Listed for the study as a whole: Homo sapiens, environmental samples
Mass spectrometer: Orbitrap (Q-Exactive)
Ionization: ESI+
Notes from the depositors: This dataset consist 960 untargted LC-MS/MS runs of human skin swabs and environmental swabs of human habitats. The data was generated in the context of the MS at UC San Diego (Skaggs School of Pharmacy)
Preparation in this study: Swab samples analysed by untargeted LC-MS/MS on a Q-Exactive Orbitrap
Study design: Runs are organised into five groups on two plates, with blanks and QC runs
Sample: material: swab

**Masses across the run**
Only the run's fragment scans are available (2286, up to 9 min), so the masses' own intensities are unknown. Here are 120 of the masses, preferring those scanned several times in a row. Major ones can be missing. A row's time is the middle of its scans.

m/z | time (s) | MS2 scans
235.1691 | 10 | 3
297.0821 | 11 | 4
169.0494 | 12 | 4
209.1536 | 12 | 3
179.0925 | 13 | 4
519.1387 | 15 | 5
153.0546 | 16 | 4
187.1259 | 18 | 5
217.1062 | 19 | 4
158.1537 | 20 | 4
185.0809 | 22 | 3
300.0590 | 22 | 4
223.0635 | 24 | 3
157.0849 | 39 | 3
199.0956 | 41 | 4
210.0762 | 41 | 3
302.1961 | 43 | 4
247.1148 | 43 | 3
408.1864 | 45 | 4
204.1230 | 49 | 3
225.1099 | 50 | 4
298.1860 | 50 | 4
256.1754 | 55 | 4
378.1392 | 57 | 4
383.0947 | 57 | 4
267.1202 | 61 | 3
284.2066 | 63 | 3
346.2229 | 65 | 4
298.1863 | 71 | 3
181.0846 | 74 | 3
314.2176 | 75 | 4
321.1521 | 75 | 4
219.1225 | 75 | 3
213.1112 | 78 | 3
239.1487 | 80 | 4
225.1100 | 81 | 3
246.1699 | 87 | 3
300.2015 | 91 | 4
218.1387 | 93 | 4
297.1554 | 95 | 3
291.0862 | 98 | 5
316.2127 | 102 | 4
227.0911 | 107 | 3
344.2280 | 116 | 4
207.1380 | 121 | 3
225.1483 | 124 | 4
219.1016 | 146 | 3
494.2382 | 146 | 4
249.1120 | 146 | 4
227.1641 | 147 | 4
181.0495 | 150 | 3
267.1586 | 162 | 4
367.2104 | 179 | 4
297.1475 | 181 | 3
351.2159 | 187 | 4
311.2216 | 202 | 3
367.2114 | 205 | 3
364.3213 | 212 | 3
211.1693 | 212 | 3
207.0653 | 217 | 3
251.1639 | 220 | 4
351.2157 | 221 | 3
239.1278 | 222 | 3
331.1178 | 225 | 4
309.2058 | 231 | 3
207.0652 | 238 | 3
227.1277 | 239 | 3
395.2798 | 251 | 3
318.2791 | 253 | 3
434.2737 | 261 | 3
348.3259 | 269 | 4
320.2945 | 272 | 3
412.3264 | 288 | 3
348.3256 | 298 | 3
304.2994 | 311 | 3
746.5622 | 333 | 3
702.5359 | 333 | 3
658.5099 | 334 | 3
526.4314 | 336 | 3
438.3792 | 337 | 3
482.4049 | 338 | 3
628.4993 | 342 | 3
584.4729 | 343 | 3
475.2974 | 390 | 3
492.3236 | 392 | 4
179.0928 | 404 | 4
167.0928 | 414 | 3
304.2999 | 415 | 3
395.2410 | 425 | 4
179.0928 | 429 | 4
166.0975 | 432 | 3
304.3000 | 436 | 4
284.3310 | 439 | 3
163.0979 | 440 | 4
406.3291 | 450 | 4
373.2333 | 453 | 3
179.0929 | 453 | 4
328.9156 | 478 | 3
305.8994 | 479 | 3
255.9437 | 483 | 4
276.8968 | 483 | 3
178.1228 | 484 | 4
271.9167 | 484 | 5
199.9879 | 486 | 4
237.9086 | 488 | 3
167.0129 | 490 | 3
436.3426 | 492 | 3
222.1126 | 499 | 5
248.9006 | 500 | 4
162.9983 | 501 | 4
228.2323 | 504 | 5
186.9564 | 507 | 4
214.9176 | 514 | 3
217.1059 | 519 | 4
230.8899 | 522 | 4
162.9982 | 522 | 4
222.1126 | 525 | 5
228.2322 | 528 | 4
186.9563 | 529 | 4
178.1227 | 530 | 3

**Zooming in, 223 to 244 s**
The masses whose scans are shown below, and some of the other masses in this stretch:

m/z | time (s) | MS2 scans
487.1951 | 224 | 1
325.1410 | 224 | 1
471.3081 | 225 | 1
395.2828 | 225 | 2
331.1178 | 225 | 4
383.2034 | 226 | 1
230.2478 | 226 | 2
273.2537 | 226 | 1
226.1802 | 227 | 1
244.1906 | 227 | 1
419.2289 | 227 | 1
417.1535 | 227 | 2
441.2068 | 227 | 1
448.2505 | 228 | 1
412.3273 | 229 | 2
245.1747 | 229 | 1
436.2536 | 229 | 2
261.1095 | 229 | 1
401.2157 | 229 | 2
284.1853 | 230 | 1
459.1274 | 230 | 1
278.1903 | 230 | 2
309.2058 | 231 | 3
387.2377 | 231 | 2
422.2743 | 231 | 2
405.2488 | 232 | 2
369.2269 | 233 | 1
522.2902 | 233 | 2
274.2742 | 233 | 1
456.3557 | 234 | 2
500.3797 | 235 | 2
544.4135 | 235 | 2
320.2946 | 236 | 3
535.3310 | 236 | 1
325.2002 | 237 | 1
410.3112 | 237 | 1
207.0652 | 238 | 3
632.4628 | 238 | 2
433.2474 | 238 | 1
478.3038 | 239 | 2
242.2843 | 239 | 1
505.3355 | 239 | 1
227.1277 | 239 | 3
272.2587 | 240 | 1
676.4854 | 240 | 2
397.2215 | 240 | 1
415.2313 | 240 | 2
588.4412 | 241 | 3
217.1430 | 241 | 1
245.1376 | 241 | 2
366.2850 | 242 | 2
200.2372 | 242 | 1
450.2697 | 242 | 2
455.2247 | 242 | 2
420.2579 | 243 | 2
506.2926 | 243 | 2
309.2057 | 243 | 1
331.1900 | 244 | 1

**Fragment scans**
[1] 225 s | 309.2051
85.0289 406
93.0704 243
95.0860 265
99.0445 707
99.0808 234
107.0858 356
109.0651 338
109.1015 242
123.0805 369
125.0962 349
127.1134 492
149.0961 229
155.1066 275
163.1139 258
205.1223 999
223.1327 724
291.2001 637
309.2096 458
Ion formula C18H29O4+; adduct and structure open. (p = 0.99).
Peaks:
  309.2096 C18H29O4+ precursor
  223.1327 C13H19O3+ (loss of C5H10O)
  205.1223 C13H17O2+
  155.1066 C9H15O2+
  149.0961 C10H13O+
  125.0962 C8H13O+
  123.0805 C8H11O+
  109.1015 C8H13+
  109.0651 C7H9O+
  107.0858 C8H11+
  99.0808 C6H11O+
  99.0445 C5H7O2+
  95.0860 C7H11+
  93.0704 C7H9+
  85.0289 C4H5O2+

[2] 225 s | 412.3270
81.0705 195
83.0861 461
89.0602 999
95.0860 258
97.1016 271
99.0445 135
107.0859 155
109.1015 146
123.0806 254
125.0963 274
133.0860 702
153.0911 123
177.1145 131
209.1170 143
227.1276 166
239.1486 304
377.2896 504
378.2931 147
Tentative composition C20H46NO7+. The call may need more than this one scan. (p = 0.52).
Candidates for C20H42O7 [M+NH4]+, with the chance of each:
  CCOC(C)COC(C)COC(C)COC(C)COC(C)COC(C)CO, p=21%
  CCOCC(C)OCC(C)OCC(C)OCC(C)OCC(C)OCC(C)O, p=12%
  not listed, p=67%
Peaks:
  377.2896 C20H41O6+ (loss of H2O + NH3)
  239.1486 C10H23O6+
  209.1170 C12H17O3+
  177.1145 C11H15NO+•
  153.0911 C9H13O2+
  125.0963 C8H13O+
  123.0806 C8H11O+
  109.1015 C8H13+
  107.0859 C8H11+
  99.0445 C5H7O2+
  97.1016 C7H13+
  95.0860 C7H11+
  89.0602 C4H9O2+
  83.0861 C6H11+
  81.0705 C6H9+

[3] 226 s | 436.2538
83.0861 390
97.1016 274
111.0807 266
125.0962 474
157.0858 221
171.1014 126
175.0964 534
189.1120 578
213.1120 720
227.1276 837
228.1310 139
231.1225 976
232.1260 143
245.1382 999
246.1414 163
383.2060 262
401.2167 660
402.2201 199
Tentative composition C20H38NO9+.
Peaks:
  401.2167 C20H33O8+ (loss of H2O + NH3)
  383.2060 C20H31O7+ (loss of 2 H2O + NH3)
  245.1382 C12H21O5+
  231.1225 C11H19O5+
  227.1276 C12H19O4+
  213.1120 C11H17O4+
  189.1120 C9H17O4+
  175.0964 C8H15O4+
  171.1014 C9H15O3+
  157.0858 C8H13O3+
  125.0962 C8H13O+
  111.0807 C7H11O+
  97.1016 C7H13+
  83.0861 C6H11+

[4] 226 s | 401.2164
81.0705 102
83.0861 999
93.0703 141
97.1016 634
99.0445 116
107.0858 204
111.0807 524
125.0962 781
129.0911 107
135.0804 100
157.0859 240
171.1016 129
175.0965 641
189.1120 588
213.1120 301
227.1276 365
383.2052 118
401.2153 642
Tentative composition C20H33O8+. (p = 0.70).
Peaks:
  401.2153 C20H33O8+ precursor
  383.2052 C20H31O7+ (loss of H2O)
  227.1276 C12H19O4+
  213.1120 C11H17O4+
  189.1120 C9H17O4+
  175.0965 C8H15O4+
  171.1016 C9H15O3+
  157.0859 C8H13O3+
  135.0804 C9H11O+
  129.0911 C7H13O2+
  125.0962 C8H13O+
  111.0807 C7H11O+
  107.0858 C8H11+
  99.0445 C5H7O2+
  97.1016 C7H13+
  93.0703 C7H9+
  83.0861 C6H11+
  81.0705 C6H9+

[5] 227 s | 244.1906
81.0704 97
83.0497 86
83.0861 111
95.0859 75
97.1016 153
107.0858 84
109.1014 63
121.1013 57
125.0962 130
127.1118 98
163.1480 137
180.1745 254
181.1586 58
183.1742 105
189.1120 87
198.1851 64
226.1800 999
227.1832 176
[M+H]+ of C13H25NO3. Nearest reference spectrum N-Undecanoylglycine, CCCCCCCCCCC(=O)NCC(=O)O; the fit is partial, so an isomer is as likely. The spectrum does not place double bonds or branches. Class: Organic acids and derivatives / Carboxylic acids and derivatives.
Peaks:
  226.1800 C13H24NO2+ (loss of H2O)
  198.1851 C12H24NO+ (loss of CH2O2)
  181.1586 C12H21O+ (loss of CH5NO2)
  180.1745 C12H22N+ (loss of CH2O2 + H2O)
  163.1480 C12H19+
  121.1013 C9H13+
  107.0858 C8H11+
  97.1016 C7H13+
  95.0859 C7H11+
  83.0861 C6H11+
  81.0704 C6H9+

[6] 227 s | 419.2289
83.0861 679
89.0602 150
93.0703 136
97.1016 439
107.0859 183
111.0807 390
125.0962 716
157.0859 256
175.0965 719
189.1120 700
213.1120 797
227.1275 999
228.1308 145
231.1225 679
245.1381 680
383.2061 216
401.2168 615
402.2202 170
Tentative composition C20H35O9+.
Peaks:
  401.2168 C20H33O8+ (loss of H2O)
  383.2061 C20H31O7+ (loss of 2 H2O)
  245.1381 C12H21O5+
  231.1225 C11H19O5+
  227.1275 C12H19O4+
  213.1120 C11H17O4+
  189.1120 C9H17O4+
  175.0965 C8H15O4+
  157.0859 C8H13O3+
  125.0962 C8H13O+
  111.0807 C7H11O+
  107.0859 C8H11+
  97.1016 C7H13+
  93.0703 C7H9+
  89.0602 C4H9O2+
  83.0861 C6H11+

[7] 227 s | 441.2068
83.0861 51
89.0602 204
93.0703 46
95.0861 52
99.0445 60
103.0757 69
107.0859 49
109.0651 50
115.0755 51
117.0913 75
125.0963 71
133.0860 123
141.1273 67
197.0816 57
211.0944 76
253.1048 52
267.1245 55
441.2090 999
Tentative composition C20H34NaO9+. (p = 0.59).
Peaks:
  441.2090 C20H34NaO9+ precursor
  253.1048 C11H18NaO5+
  211.0944 C9H16NaO4+
  197.0816 C10H13O4+
  141.1273 C9H17O+
  125.0963 C8H13O+
  117.0913 C6H13O2+
  115.0755 C6H11O2+
  109.0651 C7H9O+
  107.0859 C8H11+
  103.0757 C5H11O2+
  99.0445 C5H7O2+
  95.0861 C7H11+
  93.0703 C7H9+
  89.0602 C4H9O2+
  83.0861 C6H11+

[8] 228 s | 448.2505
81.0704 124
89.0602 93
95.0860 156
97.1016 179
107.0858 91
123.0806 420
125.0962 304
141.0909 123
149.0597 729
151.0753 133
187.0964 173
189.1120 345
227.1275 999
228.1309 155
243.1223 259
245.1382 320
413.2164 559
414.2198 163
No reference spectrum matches. Formula: undetermined. By mass alone: 125.0962 C8H13O+, 123.0806 C8H11O+, 107.0858 C8H11+, 97.1016 C7H13+, 95.0860 C7H11+, 89.0602 C4H9O2+, 81.0704 C6H9+.

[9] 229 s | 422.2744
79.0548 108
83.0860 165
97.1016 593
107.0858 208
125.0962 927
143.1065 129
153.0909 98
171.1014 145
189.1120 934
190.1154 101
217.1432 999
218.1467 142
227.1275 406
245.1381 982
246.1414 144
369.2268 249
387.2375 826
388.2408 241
Tentative composition C20H40NO8+.
Peaks:
  387.2375 C20H35O7+ (loss of H2O + NH3)
  369.2268 C20H33O6+ (loss of 2 H2O + NH3)
  245.1381 C12H21O5+
  227.1275 C12H19O4+
  217.1432 C11H21O4+
  189.1120 C9H17O4+
  171.1014 C9H15O3+
  153.0909 C9H13O2+
  143.1065 C8H15O2+
  125.0962 C8H13O+
  107.0858 C8H11+
  97.1016 C7H13+
  83.0860 C6H11+
  79.0548 C6H7+

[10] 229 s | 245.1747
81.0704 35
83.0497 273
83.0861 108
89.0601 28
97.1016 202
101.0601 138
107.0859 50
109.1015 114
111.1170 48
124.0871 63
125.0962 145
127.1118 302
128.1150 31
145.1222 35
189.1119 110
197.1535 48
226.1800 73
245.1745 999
Ion C13H25O4+, likely [M+H]+ of C13H24O4; structure open. (p = 0.96).
Peaks:
  245.1745 C13H25O4+ precursor
  197.1535 C12H21O2+ (loss of CH4O2)
  189.1119 C9H17O4+ (loss of C4H8)
  145.1222 C8H17O2+
  127.1118 C8H15O+
  125.0962 C8H13O+
  111.1170 C8H15+
  109.1015 C8H13+
  107.0859 C8H11+
  101.0601 C5H9O2+
  97.1016 C7H13+
  89.0601 C4H9O2+
  83.0861 C6H11+
  83.0497 C5H7O+
  81.0704 C6H9+

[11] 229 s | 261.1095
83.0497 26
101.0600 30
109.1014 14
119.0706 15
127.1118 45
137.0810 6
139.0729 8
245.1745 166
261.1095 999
Tentative composition C13H18NaO4+. This scan alone may not settle the call.

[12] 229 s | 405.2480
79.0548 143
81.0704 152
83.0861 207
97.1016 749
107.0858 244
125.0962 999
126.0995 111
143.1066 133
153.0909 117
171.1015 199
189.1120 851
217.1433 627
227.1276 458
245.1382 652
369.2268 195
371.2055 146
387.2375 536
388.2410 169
Tentative composition C20H37O8+.
Peaks:
  387.2375 C20H35O7+ (loss of H2O)
  371.2055 C19H31O7+
  369.2268 C20H33O6+ (loss of 2 H2O)
  245.1382 C12H21O5+
  227.1276 C12H19O4+
  217.1433 C11H21O4+
  189.1120 C9H17O4+
  171.1015 C9H15O3+
  153.0909 C9H13O2+
  143.1066 C8H15O2+
  125.0962 C8H13O+
  107.0858 C8H11+
  97.1016 C7H13+
  83.0861 C6H11+
  81.0704 C6H9+
  79.0548 C6H7+

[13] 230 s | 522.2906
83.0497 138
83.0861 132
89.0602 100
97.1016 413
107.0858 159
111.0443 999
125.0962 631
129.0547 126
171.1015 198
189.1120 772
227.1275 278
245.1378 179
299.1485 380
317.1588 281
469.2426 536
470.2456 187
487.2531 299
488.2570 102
Ion C24H44NO11+, likely [M+NH4]+ of C24H40O11; structure open. (p = 0.78).
Peaks:
  487.2531 C24H39O10+ (loss of H2O + NH3)
  469.2426 C24H37O9+ (loss of 2 H2O + NH3)
  317.1588 C15H25O7+
  299.1485 C15H23O6+
  245.1378 C12H21O5+
  227.1275 C12H19O4+
  189.1120 C9H17O4+
  171.1015 C9H15O3+
  129.0547 C6H9O3+
  125.0962 C8H13O+
  111.0443 C6H7O2+
  107.0858 C8H11+
  97.1016 C7H13+
  89.0602 C4H9O2+
  83.0861 C6H11+
  83.0497 C5H7O+

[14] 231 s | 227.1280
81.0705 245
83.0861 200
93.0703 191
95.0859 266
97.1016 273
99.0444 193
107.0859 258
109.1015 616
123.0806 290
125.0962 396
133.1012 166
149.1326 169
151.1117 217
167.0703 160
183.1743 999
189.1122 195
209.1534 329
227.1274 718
Ion formula C12H19O4+; adduct and structure open. (p = 1.00).
Peaks:
  227.1274 C12H19O4+ precursor
  189.1122 C9H17O4+ (loss of C3H2)
  167.0703 C9H11O3+ (loss of C3H8O)
  151.1117 C10H15O+ (loss of C2H4O3)
  149.1326 C11H17+ (loss of CH2O4)
  125.0962 C8H13O+
  123.0806 C8H11O+
  109.1015 C8H13+
  107.0859 C8H11+
  99.0444 C5H7O2+
  97.1016 C7H13+
  95.0859 C7H11+
  93.0703 C7H9+
  83.0861 C6H11+
  81.0705 C6H9+

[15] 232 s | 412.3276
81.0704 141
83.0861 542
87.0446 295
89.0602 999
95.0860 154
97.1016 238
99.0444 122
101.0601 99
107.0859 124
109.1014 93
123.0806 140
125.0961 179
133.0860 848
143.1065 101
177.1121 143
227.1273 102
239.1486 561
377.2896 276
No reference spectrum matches. Formula: undetermined. By mass alone: 125.0961 C8H13O+, 123.0806 C8H11O+, 109.1014 C8H13+, 107.0859 C8H11+, 101.0601 C5H9O2+, 99.0444 C5H7O2+, 97.1016 C7H13+, 95.0860 C7H11+, 89.0602 C4H9O2+, 87.0446 C4H7O2+, 83.0861 C6H11+, 81.0704 C6H9+.

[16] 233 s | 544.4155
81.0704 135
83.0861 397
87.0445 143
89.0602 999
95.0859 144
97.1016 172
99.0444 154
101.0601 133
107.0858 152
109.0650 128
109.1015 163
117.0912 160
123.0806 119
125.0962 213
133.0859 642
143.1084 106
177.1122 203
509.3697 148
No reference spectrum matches. Formula: undetermined. By mass alone: 125.0962 C8H13O+, 123.0806 C8H11O+, 117.0912 C6H13O2+, 109.1015 C8H13+, 109.0650 C7H9O+, 107.0858 C8H11+, 101.0601 C5H9O2+, 99.0444 C5H7O2+, 97.1016 C7H13+, 95.0859 C7H11+, 89.0602 C4H9O2+, 87.0445 C4H7O2+, 83.0861 C6H11+, 81.0704 C6H9+.

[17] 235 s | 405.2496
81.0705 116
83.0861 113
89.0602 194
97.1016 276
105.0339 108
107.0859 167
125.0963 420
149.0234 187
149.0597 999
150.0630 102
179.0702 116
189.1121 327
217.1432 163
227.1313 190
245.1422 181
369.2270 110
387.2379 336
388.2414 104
Tentative composition C20H37O8+.
Peaks:
  387.2379 C20H35O7+ (loss of H2O)
  369.2270 C20H33O6+ (loss of 2 H2O)
  217.1432 C11H21O4+
  189.1121 C9H17O4+
  179.0702 C10H11O3+
  149.0597 C9H9O2+
  149.0234 C8H5O3+
  125.0963 C8H13O+
  107.0859 C8H11+
  105.0339 C7H5O+
  97.1016 C7H13+
  89.0602 C4H9O2+
  83.0861 C6H11+
  81.0705 C6H9+

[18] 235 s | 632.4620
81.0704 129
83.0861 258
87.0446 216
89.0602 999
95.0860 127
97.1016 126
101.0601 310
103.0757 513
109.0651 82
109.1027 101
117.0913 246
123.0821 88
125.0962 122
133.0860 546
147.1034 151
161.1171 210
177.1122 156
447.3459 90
Ion C30H66NO12+, likely [M+NH4]+ of C30H62O12; structure open. (p = 0.90). Class: Organooxygen compounds.
Peaks:
  177.1122 C8H17O4+
  161.1171 C8H17O3+
  125.0962 C8H13O+
  117.0913 C6H13O2+
  109.0651 C7H9O+
  103.0757 C5H11O2+
  101.0601 C5H9O2+
  97.1016 C7H13+
  95.0860 C7H11+
  89.0602 C4H9O2+
  87.0446 C4H7O2+
  83.0861 C6H11+
  81.0704 C6H9+

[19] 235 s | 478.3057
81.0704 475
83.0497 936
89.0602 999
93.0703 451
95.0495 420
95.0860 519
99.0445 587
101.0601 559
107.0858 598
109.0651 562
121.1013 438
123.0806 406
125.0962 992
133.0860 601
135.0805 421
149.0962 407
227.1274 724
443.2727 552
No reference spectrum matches. Formula: undetermined. By mass alone: 149.0962 C10H13O+, 135.0805 C9H11O+, 125.0962 C8H13O+, 123.0806 C8H11O+, 121.1013 C9H13+, 109.0651 C7H9O+, 107.0858 C8H11+, 101.0601 C5H9O2+, 99.0445 C5H7O2+, 95.0860 C7H11+, 95.0495 C6H7O+, 93.0703 C7H9+, 89.0602 C4H9O2+, 83.0497 C5H7O+, 81.0704 C6H9+.

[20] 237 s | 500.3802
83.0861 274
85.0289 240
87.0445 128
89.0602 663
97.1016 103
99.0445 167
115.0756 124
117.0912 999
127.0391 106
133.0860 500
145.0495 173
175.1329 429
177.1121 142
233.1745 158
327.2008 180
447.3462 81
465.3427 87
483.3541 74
Ion C24H54NO9+, likely [M+NH4]+ of C24H50O9; structure open. (p = 0.78).
Candidates for C24H50O9 [M+NH4]+, with the chance of each:
  PPG (8), CC(O)COC(C)COC(C)COC(C)COC(C)COC(C)COC(C)COC(C)CO, p=10%
  not listed, p=90%
Peaks:
  483.3541 C24H51O9+ (loss of NH3)
  465.3427 C24H49O8+ (loss of H2O + NH3)
  327.2008 C14H31O8+
  233.1745 C12H25O4+
  177.1121 C8H17O4+
  175.1329 C9H19O3+
  145.0495 C6H9O4+
  127.0391 C6H7O3+
  117.0912 C6H13O2+
  115.0756 C6H11O2+
  99.0445 C5H7O2+
  97.1016 C7H13+
  89.0602 C4H9O2+
  87.0445 C4H7O2+
  85.0289 C4H5O2+
  83.0861 C6H11+

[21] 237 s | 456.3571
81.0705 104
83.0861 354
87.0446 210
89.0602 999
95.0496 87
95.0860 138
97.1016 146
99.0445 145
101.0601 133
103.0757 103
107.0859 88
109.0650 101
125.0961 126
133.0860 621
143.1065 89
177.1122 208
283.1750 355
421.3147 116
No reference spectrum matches. Formula: undetermined. By mass alone: 125.0961 C8H13O+, 109.0650 C7H9O+, 107.0859 C8H11+, 103.0757 C5H11O2+, 101.0601 C5H9O2+, 99.0445 C5H7O2+, 97.1016 C7H13+, 95.0860 C7H11+, 95.0496 C6H7O+, 89.0602 C4H9O2+, 87.0446 C4H7O2+, 83.0861 C6H11+, 81.0705 C6H9+.

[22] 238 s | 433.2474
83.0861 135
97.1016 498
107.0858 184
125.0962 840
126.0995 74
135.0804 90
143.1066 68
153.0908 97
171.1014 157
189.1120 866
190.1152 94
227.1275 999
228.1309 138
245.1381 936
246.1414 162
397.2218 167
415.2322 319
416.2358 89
Reads as magnesium adduct ion (MgC18H39N3O5S+). (p = 0.54)

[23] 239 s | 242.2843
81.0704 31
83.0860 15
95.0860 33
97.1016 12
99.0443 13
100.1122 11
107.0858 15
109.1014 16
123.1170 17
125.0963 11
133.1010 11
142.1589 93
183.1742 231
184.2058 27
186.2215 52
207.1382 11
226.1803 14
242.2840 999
Ion formula C16H36N+; adduct and structure open.

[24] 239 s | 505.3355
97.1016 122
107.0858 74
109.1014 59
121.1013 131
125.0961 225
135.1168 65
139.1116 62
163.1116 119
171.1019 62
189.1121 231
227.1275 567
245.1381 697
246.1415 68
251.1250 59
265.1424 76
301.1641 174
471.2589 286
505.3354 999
Appears at about the same time as scan 20, and the two masses fit one molecule, C24H50O9, as [M+NH4]+ there and [M+Na]+ here. So this ion is probably C24H50NaO9+.
Peaks:
  505.3354 C24H50NaO9+ precursor
  245.1381 C12H21O5+
  227.1275 C12H19O4+
  189.1121 C9H17O4+
  171.1019 C9H15O3+
  163.1116 C11H15O+
  139.1116 C9H15O+
  135.1168 C10H15+
  125.0961 C8H13O+
  121.1013 C9H13+
  109.1014 C8H13+
  107.0858 C8H11+
  97.1016 C7H13+

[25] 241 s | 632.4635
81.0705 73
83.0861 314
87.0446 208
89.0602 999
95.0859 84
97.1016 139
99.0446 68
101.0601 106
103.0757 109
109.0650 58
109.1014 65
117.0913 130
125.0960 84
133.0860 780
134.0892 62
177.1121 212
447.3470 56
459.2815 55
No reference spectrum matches. Candidate ion formulas, none certain: C34H67NO7P+, score 0.49. By mass alone: 125.0960 C8H13O+, 117.0913 C6H13O2+, 109.1014 C8H13+, 109.0650 C7H9O+, 103.0757 C5H11O2+, 101.0601 C5H9O2+, 99.0446 C5H7O2+, 97.1016 C7H13+, 95.0859 C7H11+, 89.0602 C4H9O2+, 87.0446 C4H7O2+, 83.0861 C6H11+, 81.0705 C6H9+.

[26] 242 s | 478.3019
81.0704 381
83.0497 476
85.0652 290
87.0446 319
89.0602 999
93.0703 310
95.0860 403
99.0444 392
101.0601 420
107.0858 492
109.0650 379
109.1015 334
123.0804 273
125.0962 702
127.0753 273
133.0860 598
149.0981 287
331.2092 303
Tentative composition C23H44NO9+. (p = 0.58).
Peaks:
  127.0753 C7H11O2+
  125.0962 C8H13O+
  123.0804 C8H11O+
  109.1015 C8H13+
  109.0650 C7H9O+
  107.0858 C8H11+
  101.0601 C5H9O2+
  99.0444 C5H7O2+
  95.0860 C7H11+
  93.0703 C7H9+
  89.0602 C4H9O2+
  87.0446 C4H7O2+
  85.0652 C5H9O+
  83.0497 C5H7O+
  81.0704 C6H9+

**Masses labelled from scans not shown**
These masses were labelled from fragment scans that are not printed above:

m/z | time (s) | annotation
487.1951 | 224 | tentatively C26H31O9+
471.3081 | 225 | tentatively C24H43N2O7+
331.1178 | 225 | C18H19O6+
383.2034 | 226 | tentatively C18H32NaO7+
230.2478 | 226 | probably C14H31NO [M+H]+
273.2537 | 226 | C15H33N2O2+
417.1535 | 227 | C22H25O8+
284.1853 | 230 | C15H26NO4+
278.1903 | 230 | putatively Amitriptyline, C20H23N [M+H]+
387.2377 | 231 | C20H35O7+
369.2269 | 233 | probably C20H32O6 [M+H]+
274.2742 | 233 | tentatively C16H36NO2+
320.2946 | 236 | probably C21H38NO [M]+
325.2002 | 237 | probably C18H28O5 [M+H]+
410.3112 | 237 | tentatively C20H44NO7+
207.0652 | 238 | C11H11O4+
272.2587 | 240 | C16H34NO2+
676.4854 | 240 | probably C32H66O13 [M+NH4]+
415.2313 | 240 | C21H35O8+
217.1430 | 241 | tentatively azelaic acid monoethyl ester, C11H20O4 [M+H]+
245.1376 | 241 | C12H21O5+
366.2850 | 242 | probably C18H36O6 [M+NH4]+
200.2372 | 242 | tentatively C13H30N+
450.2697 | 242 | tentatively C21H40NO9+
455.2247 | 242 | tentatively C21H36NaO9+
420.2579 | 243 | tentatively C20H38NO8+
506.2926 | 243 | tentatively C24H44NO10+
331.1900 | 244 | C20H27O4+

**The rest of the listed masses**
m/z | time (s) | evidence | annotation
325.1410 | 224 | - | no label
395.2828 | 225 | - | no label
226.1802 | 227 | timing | probably [M+H-H2O]+ of the molecule that gives 244.1906 (tentatively N-Undecanoylglycine or an isomer)
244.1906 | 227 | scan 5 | tentatively N-Undecanoylglycine or an isomer, C13H25NO3 [M+H]+
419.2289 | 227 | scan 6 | tentatively C20H35O9+
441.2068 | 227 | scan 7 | tentatively C20H34NaO9+
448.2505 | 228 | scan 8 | no label
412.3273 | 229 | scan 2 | tentatively C20H46NO7+
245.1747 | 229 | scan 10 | probably C13H24O4 [M+H]+
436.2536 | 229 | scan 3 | tentatively C20H38NO9+
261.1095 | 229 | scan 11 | tentatively C13H18NaO4+
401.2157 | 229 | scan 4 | tentatively C20H33O8+
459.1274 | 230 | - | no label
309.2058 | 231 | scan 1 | C18H29O4+
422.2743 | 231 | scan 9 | tentatively C20H40NO8+
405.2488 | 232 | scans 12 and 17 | tentatively C20H37O8+
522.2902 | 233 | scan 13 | probably C24H40O11 [M+NH4]+
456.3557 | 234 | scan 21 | no label
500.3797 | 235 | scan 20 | probably C24H50O9 [M+NH4]+
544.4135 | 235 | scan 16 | no label
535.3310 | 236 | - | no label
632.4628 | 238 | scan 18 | probably C30H62O12 [M+NH4]+
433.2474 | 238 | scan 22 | probably a magnesium adduct ion
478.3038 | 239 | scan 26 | tentatively C23H44NO9+
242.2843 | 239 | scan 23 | probably C16H36N+
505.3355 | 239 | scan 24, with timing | probably [M+Na]+ of the molecule that gives 500.3797 (C24H50O9)
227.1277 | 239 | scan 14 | C12H19O4+
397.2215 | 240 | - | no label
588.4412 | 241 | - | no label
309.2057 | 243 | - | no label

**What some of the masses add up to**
- At 227 s, 2 masses probably come from one molecule, tentatively N-Undecanoylglycine or an isomer (C13H25NO3): 244.1906 [M+H]+ and 226.1802 [M+H-H2O]+.
- At 235 s, 2 masses probably come from one molecule, C24H50O9: 500.3797 [M+NH4]+ and 505.3355 [M+Na]+.